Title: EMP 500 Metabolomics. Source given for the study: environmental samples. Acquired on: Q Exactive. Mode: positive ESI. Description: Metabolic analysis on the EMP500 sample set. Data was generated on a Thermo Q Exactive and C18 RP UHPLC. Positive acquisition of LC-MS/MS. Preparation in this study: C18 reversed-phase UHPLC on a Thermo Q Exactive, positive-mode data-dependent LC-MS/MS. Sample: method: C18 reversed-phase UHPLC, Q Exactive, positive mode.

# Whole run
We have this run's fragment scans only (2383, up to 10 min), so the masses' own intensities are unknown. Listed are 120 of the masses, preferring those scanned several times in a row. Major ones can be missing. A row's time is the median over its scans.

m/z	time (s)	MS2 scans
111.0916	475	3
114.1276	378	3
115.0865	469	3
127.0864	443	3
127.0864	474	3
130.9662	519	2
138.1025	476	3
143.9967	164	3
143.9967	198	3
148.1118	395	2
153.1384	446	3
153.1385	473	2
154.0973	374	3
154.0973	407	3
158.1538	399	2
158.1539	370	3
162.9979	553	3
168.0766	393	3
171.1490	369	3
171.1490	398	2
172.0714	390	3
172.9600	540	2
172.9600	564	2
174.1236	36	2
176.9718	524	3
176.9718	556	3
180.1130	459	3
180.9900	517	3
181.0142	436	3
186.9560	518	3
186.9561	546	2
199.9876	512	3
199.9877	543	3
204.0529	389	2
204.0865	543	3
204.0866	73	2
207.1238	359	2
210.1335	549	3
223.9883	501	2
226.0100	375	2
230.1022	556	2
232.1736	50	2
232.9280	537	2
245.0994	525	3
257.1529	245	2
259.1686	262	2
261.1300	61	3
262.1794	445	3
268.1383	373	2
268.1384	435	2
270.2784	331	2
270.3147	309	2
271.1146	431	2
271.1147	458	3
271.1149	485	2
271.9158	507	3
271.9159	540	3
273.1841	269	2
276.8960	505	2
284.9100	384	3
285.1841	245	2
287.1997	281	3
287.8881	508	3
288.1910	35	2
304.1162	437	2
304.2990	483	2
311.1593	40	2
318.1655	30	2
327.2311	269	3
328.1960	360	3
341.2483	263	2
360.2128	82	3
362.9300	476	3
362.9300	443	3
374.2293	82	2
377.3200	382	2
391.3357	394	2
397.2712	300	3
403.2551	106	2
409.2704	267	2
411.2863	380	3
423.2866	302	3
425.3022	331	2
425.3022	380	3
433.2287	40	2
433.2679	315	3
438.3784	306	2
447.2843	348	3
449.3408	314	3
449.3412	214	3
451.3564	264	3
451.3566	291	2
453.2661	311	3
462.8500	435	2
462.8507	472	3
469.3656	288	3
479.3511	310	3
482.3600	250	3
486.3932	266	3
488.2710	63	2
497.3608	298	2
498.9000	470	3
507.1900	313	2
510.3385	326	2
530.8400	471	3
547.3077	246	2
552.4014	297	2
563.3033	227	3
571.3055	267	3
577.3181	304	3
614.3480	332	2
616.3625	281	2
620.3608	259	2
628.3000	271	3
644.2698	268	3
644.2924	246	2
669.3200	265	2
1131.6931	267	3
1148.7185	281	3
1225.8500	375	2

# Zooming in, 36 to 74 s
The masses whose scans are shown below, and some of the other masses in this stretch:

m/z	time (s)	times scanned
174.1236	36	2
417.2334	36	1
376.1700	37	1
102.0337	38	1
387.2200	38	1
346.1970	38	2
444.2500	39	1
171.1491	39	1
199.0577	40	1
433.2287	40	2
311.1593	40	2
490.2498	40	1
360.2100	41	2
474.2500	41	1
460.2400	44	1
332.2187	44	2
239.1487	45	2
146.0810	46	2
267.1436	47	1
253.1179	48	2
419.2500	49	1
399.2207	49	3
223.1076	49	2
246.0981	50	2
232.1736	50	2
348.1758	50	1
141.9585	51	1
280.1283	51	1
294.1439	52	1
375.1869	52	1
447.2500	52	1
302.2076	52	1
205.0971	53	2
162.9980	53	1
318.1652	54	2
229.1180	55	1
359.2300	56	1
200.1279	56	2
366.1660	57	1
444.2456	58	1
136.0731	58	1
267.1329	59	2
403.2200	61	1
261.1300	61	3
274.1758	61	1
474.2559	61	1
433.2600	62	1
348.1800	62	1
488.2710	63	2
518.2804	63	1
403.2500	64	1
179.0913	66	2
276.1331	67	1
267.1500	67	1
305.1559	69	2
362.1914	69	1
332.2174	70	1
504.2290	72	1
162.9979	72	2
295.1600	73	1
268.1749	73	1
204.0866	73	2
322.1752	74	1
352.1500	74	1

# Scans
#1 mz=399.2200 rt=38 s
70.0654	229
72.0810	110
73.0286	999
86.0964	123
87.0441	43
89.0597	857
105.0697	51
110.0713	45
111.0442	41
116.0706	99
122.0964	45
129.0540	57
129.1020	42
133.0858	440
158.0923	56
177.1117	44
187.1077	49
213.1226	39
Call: Fragments with one fitting formula: 158.0923 C6H12N3O2+, 116.0706 C5H10NO2+, 105.0697 C8H9+, 89.0597 C4H9O2+, 86.0964 C5H12N+, 73.0286 C3H5O2+, 72.0810 C4H10N+, 70.0654 C4H8N+. Commonly read as 89.0597 (polyethylene glycol unit), 70.0654 (proline immonium), though other structures fit.

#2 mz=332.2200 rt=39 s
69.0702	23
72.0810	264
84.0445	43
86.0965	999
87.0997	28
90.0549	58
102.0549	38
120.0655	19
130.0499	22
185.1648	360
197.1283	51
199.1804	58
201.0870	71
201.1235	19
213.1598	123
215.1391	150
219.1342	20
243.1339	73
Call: [M+H]+ of C15H29N3O5; a weak lead is Leu-Val-Thr, CC(C)CC(N)C(=O)NC(C(=O)NC(C(=O)O)C(C)O)C(C)C or something close to it. Confidence 0.50.
Possible structures for C15H29N3O5 [M+H]+ (probability):
Leu-Val-Thr, CC(C)CC(N)C(=O)NC(C(=O)NC(C(=O)O)C(C)O)C(C)C 0.09
Val-Leu-Thr, CC(C)CC(NC(=O)C(N)C(C)C)C(=O)NC(C(=O)O)C(C)O 0.05
Ile-Val-Thr, CCC(C)C(N)C(=O)NC(C(=O)NC(C(=O)O)C(C)O)C(C)C 0.04
something else 0.82
Peak formulas, by exact mass:
72.0810 C4H10N+
84.0445 C4H6NO+
86.0965 C5H12N+
90.0549 C3H8NO2+
185.1648 C10H21N2O+
197.1283 C10H17N2O2+
199.1804 C11H23N2O+
201.0870 C8H13N2O4+
213.1598 C11H21N2O2+
215.1391 C10H19N2O3+
243.1339 C11H19N2O4+

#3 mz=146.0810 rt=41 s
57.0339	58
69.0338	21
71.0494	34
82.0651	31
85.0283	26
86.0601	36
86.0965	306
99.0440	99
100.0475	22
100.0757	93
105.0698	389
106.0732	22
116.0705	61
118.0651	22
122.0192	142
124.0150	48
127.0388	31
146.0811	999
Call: Best ion formula, uncertain: C6H12NO3+. Confidence 0.63.
Peak formulas, by exact mass:
57.0339 C3H5O+
69.0338 C4H5O+
71.0494 C4H7O+
82.0651 C5H8N+
85.0283 C4H5O2+
86.0601 C4H8NO+
99.0440 C5H7O2+
100.0757 C5H10NO+
116.0705 C5H10NO2+
146.0811 C6H12NO3+ precursor

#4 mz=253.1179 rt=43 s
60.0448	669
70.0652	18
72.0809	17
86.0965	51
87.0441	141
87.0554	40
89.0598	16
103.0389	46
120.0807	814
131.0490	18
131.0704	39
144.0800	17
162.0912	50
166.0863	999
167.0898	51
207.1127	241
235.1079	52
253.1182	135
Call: C12H16N2O4, [M+H]+: Ser-phe or an isomer (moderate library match). NC(CO)C(=O)NC(Cc1ccccc1)C(=O)O.
Peak formulas, by exact mass:
60.0448 C2H6NO+
70.0652 C4H8N+
72.0809 C4H10N+
86.0965 C5H12N+
87.0554 C3H7N2O+
120.0807 C8H10N+
131.0490 C9H7O+
144.0800 C10H10N+
162.0912 C10H12NO+
166.0863 C9H12NO2+
207.1127 C11H15N2O2+
235.1079 C12H15N2O3+
253.1182 C12H17N2O4+ precursor

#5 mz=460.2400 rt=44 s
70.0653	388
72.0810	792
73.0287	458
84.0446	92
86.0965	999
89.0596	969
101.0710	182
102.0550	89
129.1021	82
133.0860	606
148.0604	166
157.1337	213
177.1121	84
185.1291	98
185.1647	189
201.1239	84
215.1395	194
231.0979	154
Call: Likely formula C19H33N5O8 ([M+H]+, ion C19H34N5O8+). A better scan would help confirm this. Confidence 0.71.
Peak formulas, by exact mass:
70.0653 C4H8N+
72.0810 C4H10N+
73.0287 C3H5O2+
84.0446 C4H6NO+
86.0965 C5H12N+
89.0596 C4H9O2+
101.0710 C4H9N2O+
102.0550 C4H8NO2+
129.1021 C6H13N2O+
133.0860 C6H13O3+
148.0604 C5H10NO4+
157.1337 C8H17N2O+
177.1121 C8H17O4+
185.1291 C9H17N2O2+
185.1647 C10H21N2O+
201.1239 C9H17N2O3+
215.1395 C10H19N2O3+
231.0979 C9H15N2O5+

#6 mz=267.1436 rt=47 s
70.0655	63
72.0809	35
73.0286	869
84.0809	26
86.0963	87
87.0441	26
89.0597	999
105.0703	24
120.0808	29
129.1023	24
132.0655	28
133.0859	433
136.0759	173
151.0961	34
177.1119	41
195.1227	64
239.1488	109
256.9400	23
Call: Likely formula C11H22O7 ([M+H]+, ion C11H23O7+). Confidence 0.98. Class: Carboxylic acids and derivatives.
Possible structures for C11H22O7 [M+H]+ (probability):
O=COCCOCCOCCOCCOCCO (in silico) 0.22
something else 0.78
Peak formulas, by exact mass:
73.0286 C3H5O2+
89.0597 C4H9O2+
133.0859 C6H13O3+
177.1119 C8H17O4+
195.1227 C8H19O5+
239.1488 C10H23O6+

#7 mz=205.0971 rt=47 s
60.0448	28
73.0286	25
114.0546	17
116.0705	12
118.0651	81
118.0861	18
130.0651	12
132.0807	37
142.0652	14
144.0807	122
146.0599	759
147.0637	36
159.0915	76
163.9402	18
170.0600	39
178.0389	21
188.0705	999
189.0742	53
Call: Putatively Tryptophan (C11H12N2O2, [M+H]+): NC(Cc1c[nH]c2ccccc12)C(=O)O Ambiguous: O=C(O)CNCc1c[nH]c2ccccc12 fits too.
Peak formulas, by exact mass:
118.0651 C8H8N+
130.0651 C9H8N+
132.0807 C9H10N+
142.0652 C10H8N+
144.0807 C10H10N+
146.0599 C9H8NO+
159.0915 C10H11N2+
170.0600 C11H8NO+
188.0705 C11H10NO2+

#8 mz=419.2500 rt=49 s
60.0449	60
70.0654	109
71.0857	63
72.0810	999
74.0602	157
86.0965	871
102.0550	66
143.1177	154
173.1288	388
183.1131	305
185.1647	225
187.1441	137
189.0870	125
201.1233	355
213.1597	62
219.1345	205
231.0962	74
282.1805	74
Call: Likely formula C18H34N4O7 ([M+H]+, ion C18H35N4O7+). Confidence 0.96.
Peak formulas, by exact mass:
60.0449 C2H6NO+
70.0654 C4H8N+
71.0857 C5H11+
72.0810 C4H10N+
74.0602 C3H8NO+
86.0965 C5H12N+
102.0550 C4H8NO2+
143.1177 C7H15N2O+
173.1288 C8H17N2O2+
183.1131 C9H15N2O2+
185.1647 C10H21N2O+
187.1441 C9H19N2O2+
189.0870 C7H13N2O4+
201.1233 C9H17N2O3+
213.1597 C11H21N2O2+
219.1345 C9H19N2O4+
231.0962 C9H15N2O5+
282.1805 C14H24N3O3+

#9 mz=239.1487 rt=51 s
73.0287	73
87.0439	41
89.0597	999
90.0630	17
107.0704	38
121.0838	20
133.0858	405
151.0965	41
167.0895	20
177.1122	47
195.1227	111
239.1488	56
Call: Likely pentaethylene glycol, OCCOCCOCCOCCOCCO (C10H22O6, [M+H]+). Confidence 0.88. Class: Organooxygen compounds.
Possible structures for C10H22O6 [M+H]+ (probability):
pentaethylene glycol, OCCOCCOCCOCCOCCO 0.88
something else 0.12
Peak formulas, by exact mass:
73.0287 C3H5O2+
87.0439 C4H7O2+
89.0597 C4H9O2+
133.0858 C6H13O3+
151.0965 C6H15O4+
177.1122 C8H17O4+
195.1227 C8H19O5+
239.1488 C10H23O6+ precursor

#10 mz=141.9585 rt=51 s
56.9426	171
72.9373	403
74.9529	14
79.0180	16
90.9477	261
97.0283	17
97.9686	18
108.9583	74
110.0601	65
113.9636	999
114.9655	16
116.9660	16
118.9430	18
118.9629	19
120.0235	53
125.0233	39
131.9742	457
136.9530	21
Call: Reads as inorganic or metal-containing ion. Confidence 0.80.

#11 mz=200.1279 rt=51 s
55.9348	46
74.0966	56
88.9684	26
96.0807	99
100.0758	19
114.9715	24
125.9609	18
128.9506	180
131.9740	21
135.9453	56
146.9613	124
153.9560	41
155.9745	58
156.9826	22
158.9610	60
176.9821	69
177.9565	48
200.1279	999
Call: Composition C10H18NO3+; not identified further. A better scan would help confirm this.

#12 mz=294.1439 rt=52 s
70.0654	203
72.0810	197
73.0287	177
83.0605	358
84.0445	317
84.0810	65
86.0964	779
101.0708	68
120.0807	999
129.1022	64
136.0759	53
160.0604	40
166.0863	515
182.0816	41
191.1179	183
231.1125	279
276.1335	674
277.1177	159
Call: [M+H]+ of C14H19N3O4; a weak lead is Gln-Phe, NC(=O)CCC(N)C(=O)NC(Cc1ccccc1)C(=O)O or something close to it. Confidence 0.65. Class: Carboxylic acids and derivatives.
Peak formulas, by exact mass:
70.0654 C4H8N+
72.0810 C4H10N+
73.0287 C3H5O2+
83.0605 C4H7N2+
84.0445 C4H6NO+
84.0810 C5H10N+
86.0964 C5H12N+
101.0708 C4H9N2O+
120.0807 C8H10N+
129.1022 C6H13N2O+
136.0759 C8H10NO+
160.0604 C6H10NO4+
166.0863 C9H12NO2+
182.0816 C9H12NO3+
191.1179 C11H15N2O+
231.1125 C13H15N2O2+
276.1335 C14H18N3O3+
277.1177 C14H17N2O4+

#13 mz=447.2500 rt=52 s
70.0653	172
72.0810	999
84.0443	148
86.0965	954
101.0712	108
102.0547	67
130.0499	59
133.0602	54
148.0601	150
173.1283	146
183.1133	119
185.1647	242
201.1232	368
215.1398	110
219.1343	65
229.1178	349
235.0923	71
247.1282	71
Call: Fragments with one fitting formula: 130.0499 C5H8NO3+, 102.0547 C4H8NO2+, 101.0712 C4H9N2O+, 86.0965 C5H12N+, 84.0443 C4H6NO+, 72.0810 C4H10N+, 70.0653 C4H8N+. Commonly read as 86.0965 (leucine or isoleucine immonium), 70.0653 (proline immonium), though other structures fit. Ranked ion formulas (unconfirmed): C24H35N2O6+ 0.09.

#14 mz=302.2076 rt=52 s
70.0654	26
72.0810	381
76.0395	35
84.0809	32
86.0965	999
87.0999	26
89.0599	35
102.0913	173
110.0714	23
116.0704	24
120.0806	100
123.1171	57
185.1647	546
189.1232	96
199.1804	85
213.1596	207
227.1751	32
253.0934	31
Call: [M+H]+ of C14H27N3O4; a weak lead is Ile-Val-Ala, CCC(C)C(N)C(=O)NC(C(=O)NC(C)C(=O)O)C(C)C or something close to it. Confidence 0.51.
Possible structures for C14H27N3O4 [M+H]+ (probability):
Ile-Val-Ala, CCC(C)C(N)C(=O)NC(C(=O)NC(C)C(=O)O)C(C)C 0.24
Val-Ile-Ala, CCC(C)C(NC(=O)C(N)C(C)C)C(=O)NC(C)C(=O)O 0.04
Leu-Val-Ala, CC(C)CC(N)C(=O)NC(C(=O)NC(C)C(=O)O)C(C)C 0.03
something else 0.69
Peak formulas, by exact mass:
72.0810 C4H10N+
86.0965 C5H12N+
102.0913 C5H12NO+
120.0806 C8H10N+
123.1171 C9H15+
185.1647 C10H21N2O+
189.1232 C8H17N2O3+
199.1804 C11H23N2O+
213.1596 C11H21N2O2+

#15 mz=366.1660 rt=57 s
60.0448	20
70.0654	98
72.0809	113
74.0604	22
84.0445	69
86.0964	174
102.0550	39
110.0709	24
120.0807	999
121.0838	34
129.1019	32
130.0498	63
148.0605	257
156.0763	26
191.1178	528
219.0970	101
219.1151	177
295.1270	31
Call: [M+H]+ of C17H23N3O6; a weak lead is Ala-Phe-Glu, CC(N)C(=O)NC(Cc1ccccc1)C(=O)NC(CCC(=O)O)C(=O)O or something close to it. Confidence 0.51.
Possible structures for C17H23N3O6 [M+H]+ (probability):
Ala-Phe-Glu, CC(N)C(=O)NC(Cc1ccccc1)C(=O)NC(CCC(=O)O)C(=O)O 0.07
Phe-Ala-Glu, CC(NC(=O)C(N)Cc1ccccc1)C(=O)NC(CCC(=O)O)C(=O)O 0.07
something else 0.86
Peak formulas, by exact mass:
70.0654 C4H8N+
72.0809 C4H10N+
84.0445 C4H6NO+
86.0964 C5H12N+
120.0807 C8H10N+
130.0498 C5H8NO3+
148.0605 C5H10NO4+
191.1178 C11H15N2O+
219.0970 C8H15N2O5+

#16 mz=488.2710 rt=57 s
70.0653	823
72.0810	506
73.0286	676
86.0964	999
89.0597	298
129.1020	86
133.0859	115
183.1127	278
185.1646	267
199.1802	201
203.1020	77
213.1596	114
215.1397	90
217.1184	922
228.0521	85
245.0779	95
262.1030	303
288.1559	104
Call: Best ion formula, uncertain: C21H38N5O8+. Confidence 0.73.
Peak formulas, by exact mass:
70.0653 C4H8N+
72.0810 C4H10N+
73.0286 C3H5O2+
86.0964 C5H12N+
89.0597 C4H9O2+
129.1020 C6H13N2O+
133.0859 C6H13O3+
183.1127 C9H15N2O2+
185.1646 C10H21N2O+
199.1802 C11H23N2O+
203.1020 C8H15N2O4+
213.1596 C11H21N2O2+
215.1397 C10H19N2O3+
217.1184 C9H17N2O4+
228.0521 C10H6N5O2+
245.0779 C9H13N2O6+
262.1030 C9H16N3O6+
288.1559 C12H22N3O5+

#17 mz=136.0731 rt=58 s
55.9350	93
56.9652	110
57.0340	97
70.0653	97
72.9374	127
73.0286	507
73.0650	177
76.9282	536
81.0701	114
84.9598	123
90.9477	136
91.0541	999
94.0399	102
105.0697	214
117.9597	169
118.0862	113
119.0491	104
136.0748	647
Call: Composition C6H11NNaO+; not identified further. This ion alone may not settle the call.

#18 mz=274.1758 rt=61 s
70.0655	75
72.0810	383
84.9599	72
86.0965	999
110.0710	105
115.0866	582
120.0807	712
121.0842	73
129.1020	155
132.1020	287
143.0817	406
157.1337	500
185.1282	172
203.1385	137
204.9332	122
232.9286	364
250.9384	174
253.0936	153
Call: Likely formula C12H23N3O4 ([M+H]+, ion C12H24N3O4+). Confidence 0.80. Class: Carboxylic acids and derivatives.
Possible structures for C12H23N3O4 [M+H]+ (probability):
Leu-Ala-Ala, CC(C)CC(N)C(=O)NC(C)C(=O)NC(C)C(=O)O 0.08
Ala-Ala-Ile, CCC(C)C(NC(=O)C(C)NC(=O)C(C)N)C(=O)O 0.07
Ala-Ala-Leu, CC(C)CC(NC(=O)C(C)NC(=O)C(C)N)C(=O)O 0.06
something else 0.79
Peak formulas, by exact mass:
70.0655 C4H8N+
72.0810 C4H10N+
86.0965 C5H12N+
110.0710 C5H8N3+
115.0866 C5H11N2O+
120.0807 C8H10N+
129.1020 C6H13N2O+
132.1020 C6H14NO2+
143.0817 C6H11N2O2+
157.1337 C8H17N2O+
185.1282 C9H17N2O2+
203.1385 C9H19N2O3+

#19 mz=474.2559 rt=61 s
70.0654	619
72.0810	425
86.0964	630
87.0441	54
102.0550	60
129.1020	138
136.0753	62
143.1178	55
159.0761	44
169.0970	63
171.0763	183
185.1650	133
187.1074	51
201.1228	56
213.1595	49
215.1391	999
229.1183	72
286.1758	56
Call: Best ion formula, uncertain: C20H36N5O8+. A better scan would help confirm this. Confidence 0.73.
Peak formulas, by exact mass:
70.0654 C4H8N+
72.0810 C4H10N+
86.0964 C5H12N+
87.0441 C4H7O2+
102.0550 C4H8NO2+
129.1020 C6H13N2O+
136.0753 C8H10NO+
143.1178 C7H15N2O+
159.0761 C6H11N2O3+
169.0970 C8H13N2O2+
171.0763 C7H11N2O3+
185.1650 C10H21N2O+
187.1074 C8H15N2O3+
201.1228 C9H17N2O3+
213.1595 C11H21N2O2+
215.1391 C10H19N2O3+
229.1183 C10H17N2O4+
286.1758 C13H24N3O4+

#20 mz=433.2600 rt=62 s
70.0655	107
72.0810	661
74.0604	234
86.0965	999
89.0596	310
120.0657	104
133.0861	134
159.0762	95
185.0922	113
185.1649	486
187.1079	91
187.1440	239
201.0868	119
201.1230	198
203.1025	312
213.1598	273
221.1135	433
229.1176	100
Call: Fragments with one fitting formula: 159.0762 C6H11N2O3+, 133.0861 C6H13O3+, 120.0657 C4H10NO3+, 89.0596 C4H9O2+, 86.0965 C5H12N+, 74.0604 C3H8NO+, 72.0810 C4H10N+, 70.0655 C4H8N+. Commonly read as 89.0596 (polyethylene glycol unit), 86.0965 (leucine or isoleucine immonium), though other structures fit.

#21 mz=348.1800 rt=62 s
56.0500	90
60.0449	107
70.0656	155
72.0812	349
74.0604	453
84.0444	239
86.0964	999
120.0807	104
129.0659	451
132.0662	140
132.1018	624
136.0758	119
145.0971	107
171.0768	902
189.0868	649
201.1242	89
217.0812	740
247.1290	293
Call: Fragments with one fitting formula: 145.0971 C6H13N2O2+, 136.0758 C8H10NO+, 132.0662 C5H10NO3+, 129.0659 C5H9N2O2+, 120.0807 C8H10N+, 86.0964 C5H12N+, 84.0444 C4H6NO+, 74.0604 C3H8NO+, 72.0812 C4H10N+, 70.0656 C4H8N+, 60.0449 C2H6NO+, 56.0500 C3H6N+. Commonly read as 86.0964 (leucine or isoleucine immonium), 84.0444 (glutamate or glutamine fragment), 70.0656 (proline immonium), though other structures fit.

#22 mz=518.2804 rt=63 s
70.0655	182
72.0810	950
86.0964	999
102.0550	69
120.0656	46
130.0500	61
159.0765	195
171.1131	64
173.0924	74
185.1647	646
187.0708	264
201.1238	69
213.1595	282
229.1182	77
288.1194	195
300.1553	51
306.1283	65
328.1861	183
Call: Likely formula C22H39N5O9 ([M+H]+, ion C22H40N5O9+). Confidence 0.83.
Peak formulas, by exact mass:
70.0655 C4H8N+
72.0810 C4H10N+
86.0964 C5H12N+
102.0550 C4H8NO2+
120.0656 C4H10NO3+
130.0500 C5H8NO3+
159.0765 C6H11N2O3+
171.1131 C8H15N2O2+
173.0924 C7H13N2O3+
185.1647 C10H21N2O+
187.0708 C7H11N2O4+
201.1238 C9H17N2O3+
213.1595 C11H21N2O2+
229.1182 C10H17N2O4+
288.1194 C11H18N3O6+
300.1553 C13H22N3O5+
306.1283 C11H20N3O7+
328.1861 C15H26N3O5+

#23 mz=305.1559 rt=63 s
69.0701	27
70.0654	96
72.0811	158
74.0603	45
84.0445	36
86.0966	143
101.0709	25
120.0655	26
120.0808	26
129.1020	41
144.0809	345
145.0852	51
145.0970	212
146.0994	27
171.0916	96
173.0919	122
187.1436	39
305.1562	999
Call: Fragments with one fitting formula: 101.0709 C4H9N2O+, 86.0966 C5H12N+, 84.0445 C4H6NO+, 74.0603 C3H8NO+, 72.0811 C4H10N+, 70.0654 C4H8N+, 69.0701 C5H9+. Commonly read as 86.0966 (leucine or isoleucine immonium), 70.0654 (proline immonium), though other structures fit. Ranked ion formulas (unconfirmed): C10H21N6O5+ 0.15.

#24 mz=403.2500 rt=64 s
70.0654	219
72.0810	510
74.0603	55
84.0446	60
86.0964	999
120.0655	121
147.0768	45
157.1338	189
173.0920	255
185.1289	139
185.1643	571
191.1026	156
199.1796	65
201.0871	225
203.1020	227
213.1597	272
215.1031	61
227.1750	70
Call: Fragments with one fitting formula: 173.0920 C7H13N2O3+, 157.1338 C8H17N2O+, 120.0655 C4H10NO3+, 86.0964 C5H12N+, 84.0446 C4H6NO+, 74.0603 C3H8NO+, 72.0810 C4H10N+, 70.0654 C4H8N+. Commonly read as 86.0964 (leucine or isoleucine immonium), 70.0654 (proline immonium), though other structures fit.

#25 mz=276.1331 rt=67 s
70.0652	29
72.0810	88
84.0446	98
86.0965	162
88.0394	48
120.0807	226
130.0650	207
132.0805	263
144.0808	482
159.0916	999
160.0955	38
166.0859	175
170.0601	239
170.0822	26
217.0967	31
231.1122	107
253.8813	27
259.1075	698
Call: Likely tryptophylalanine, CC(NC(=O)C(N)Cc1c[nH]c2ccccc12)C(=O)O or a close isomer (C14H17N3O3, [M+H]+). Confidence 0.74. Class: Carboxylic acids and derivatives.
Peak formulas, by exact mass:
72.0810 C4H10N+
84.0446 C4H6NO+
86.0965 C5H12N+
88.0394 C3H6NO2+
120.0807 C8H10N+
130.0650 C9H8N+
132.0805 C9H10N+
144.0808 C10H10N+
159.0916 C10H11N2+
166.0859 C9H12NO2+
170.0601 C11H8NO+
231.1122 C13H15N2O2+
259.1075 C14H15N2O3+

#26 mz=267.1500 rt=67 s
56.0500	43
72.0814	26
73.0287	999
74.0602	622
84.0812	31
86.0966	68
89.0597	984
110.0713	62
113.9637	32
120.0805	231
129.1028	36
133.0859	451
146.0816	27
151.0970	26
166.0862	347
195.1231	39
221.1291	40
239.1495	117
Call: Fragments with one fitting formula: 120.0805 C8H10N+, 86.0966 C5H12N+, 74.0602 C3H8NO+. Commonly read as 120.0805 (phenylalanine immonium), though other structures fit.

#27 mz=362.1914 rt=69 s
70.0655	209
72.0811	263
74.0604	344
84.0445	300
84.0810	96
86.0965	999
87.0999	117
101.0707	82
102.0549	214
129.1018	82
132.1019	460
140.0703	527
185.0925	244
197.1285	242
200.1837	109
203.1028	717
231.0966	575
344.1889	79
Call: Likely formula C15H27N3O7 ([M+H]+, ion C15H28N3O7+). Confidence 0.96. Class: Polypeptides.
Possible structures for C15H27N3O7 [M+H]+ (probability):
Thr-Glu-Leu, CC(C)CC(NC(=O)C(CCC(=O)O)NC(=O)C(N)C(C)O)C(=O)O 0.25
Thr-Glu-Ile, CCC(C)C(NC(=O)C(CCC(=O)O)NC(=O)C(N)C(C)O)C(=O)O 0.09
something else 0.66
Peak formulas, by exact mass:
70.0655 C4H8N+
72.0811 C4H10N+
74.0604 C3H8NO+
84.0445 C4H6NO+
84.0810 C5H10N+
86.0965 C5H12N+
101.0707 C4H9N2O+
102.0549 C4H8NO2+
129.1018 C6H13N2O+
132.1019 C6H14NO2+
140.0703 C7H10NO2+
185.0925 C8H13N2O3+
197.1285 C10H17N2O2+
203.1028 C8H15N2O4+
231.0966 C9H15N2O5+

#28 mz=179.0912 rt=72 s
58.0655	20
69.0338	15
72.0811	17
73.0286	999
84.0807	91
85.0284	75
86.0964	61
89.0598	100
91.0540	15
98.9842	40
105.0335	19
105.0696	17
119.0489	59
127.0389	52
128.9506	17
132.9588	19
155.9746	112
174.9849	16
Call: Best ion formula, uncertain: C7H15O5+. This spectrum alone may not be enough to confirm it. Confidence 0.83.
Possible structures for C7H14O5 [M+H]+ (probability):
2-ethoxyoxane-3,4,5-triol, CCOC1OCC(O)C(O)C1O 0.13
5,6-dimethoxyoxane-3,4-diol, COC1OCC(O)C(O)C1OC 0.03
something else 0.84
Peak formulas, by exact mass:
73.0286 C3H5O2+
85.0284 C4H5O2+
89.0598 C4H9O2+
127.0389 C6H7O3+

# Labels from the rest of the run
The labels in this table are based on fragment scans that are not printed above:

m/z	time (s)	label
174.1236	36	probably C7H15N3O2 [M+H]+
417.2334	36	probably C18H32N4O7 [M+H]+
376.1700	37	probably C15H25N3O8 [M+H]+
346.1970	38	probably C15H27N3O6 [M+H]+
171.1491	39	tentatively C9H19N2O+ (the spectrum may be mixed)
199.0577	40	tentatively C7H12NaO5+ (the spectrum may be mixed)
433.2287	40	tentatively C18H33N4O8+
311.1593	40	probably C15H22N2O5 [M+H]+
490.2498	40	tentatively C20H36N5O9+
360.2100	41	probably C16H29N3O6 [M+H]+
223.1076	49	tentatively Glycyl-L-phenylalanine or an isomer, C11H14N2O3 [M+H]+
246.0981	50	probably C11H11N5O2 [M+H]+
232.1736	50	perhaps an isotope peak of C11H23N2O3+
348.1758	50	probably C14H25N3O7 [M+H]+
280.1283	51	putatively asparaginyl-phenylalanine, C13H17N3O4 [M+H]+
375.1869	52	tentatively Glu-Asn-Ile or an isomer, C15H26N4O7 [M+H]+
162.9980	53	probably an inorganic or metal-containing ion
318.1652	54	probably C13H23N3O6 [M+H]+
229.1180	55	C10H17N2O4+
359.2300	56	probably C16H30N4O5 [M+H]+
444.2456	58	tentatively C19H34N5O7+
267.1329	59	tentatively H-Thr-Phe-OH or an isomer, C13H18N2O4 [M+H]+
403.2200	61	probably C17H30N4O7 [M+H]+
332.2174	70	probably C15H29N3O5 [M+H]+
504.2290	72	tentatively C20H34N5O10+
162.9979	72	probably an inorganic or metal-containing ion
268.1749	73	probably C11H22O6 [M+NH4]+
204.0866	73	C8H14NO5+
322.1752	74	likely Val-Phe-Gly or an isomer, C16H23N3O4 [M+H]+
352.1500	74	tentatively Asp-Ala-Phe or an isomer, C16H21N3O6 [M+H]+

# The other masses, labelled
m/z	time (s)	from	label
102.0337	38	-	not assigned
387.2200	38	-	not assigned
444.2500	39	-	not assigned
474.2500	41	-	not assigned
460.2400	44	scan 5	probably C19H33N5O8 [M+H]+
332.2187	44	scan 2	tentatively Leu-Val-Thr or an isomer, C15H29N3O5 [M+H]+
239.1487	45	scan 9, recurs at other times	likely pentaethylene glycol, C10H22O6 [M+H]+, usually a lab contaminant (perhaps background, or a peak's tail)
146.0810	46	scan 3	tentatively C6H12NO3+
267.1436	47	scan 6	probably C11H22O7 [M+H]+
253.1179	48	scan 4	tentatively Ser-phe or an isomer, C12H16N2O4 [M+H]+
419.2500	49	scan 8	probably C18H34N4O7 [M+H]+
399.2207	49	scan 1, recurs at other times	not assigned (perhaps background, or a peak's tail)
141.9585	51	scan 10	probably an inorganic or metal-containing ion
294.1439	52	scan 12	tentatively Gln-Phe or an isomer, C14H19N3O4 [M+H]+
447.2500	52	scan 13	not assigned
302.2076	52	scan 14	tentatively Ile-Val-Ala or an isomer, C14H27N3O4 [M+H]+
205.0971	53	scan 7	putatively Tryptophan or an isomer, C11H12N2O2 [M+H]+
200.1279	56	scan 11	probably C10H18NO3+
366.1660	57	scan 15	tentatively Ala-Phe-Glu or an isomer, C17H23N3O6 [M+H]+
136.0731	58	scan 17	probably C6H11NNaO+
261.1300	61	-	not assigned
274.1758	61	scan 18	probably C12H23N3O4 [M+H]+
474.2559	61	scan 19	tentatively C20H36N5O8+
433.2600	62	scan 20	not assigned
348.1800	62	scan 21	not assigned
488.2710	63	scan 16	tentatively C21H38N5O8+
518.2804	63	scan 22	probably C22H39N5O9 [M+H]+
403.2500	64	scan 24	not assigned
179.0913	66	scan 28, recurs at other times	tentatively C7H15O5+ (perhaps background, or a peak's tail)
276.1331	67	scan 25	likely tryptophylalanine or an isomer, C14H17N3O3 [M+H]+
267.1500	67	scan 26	not assigned
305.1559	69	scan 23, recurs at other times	not assigned (perhaps background, or a peak's tail)
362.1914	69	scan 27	probably C15H27N3O7 [M+H]+
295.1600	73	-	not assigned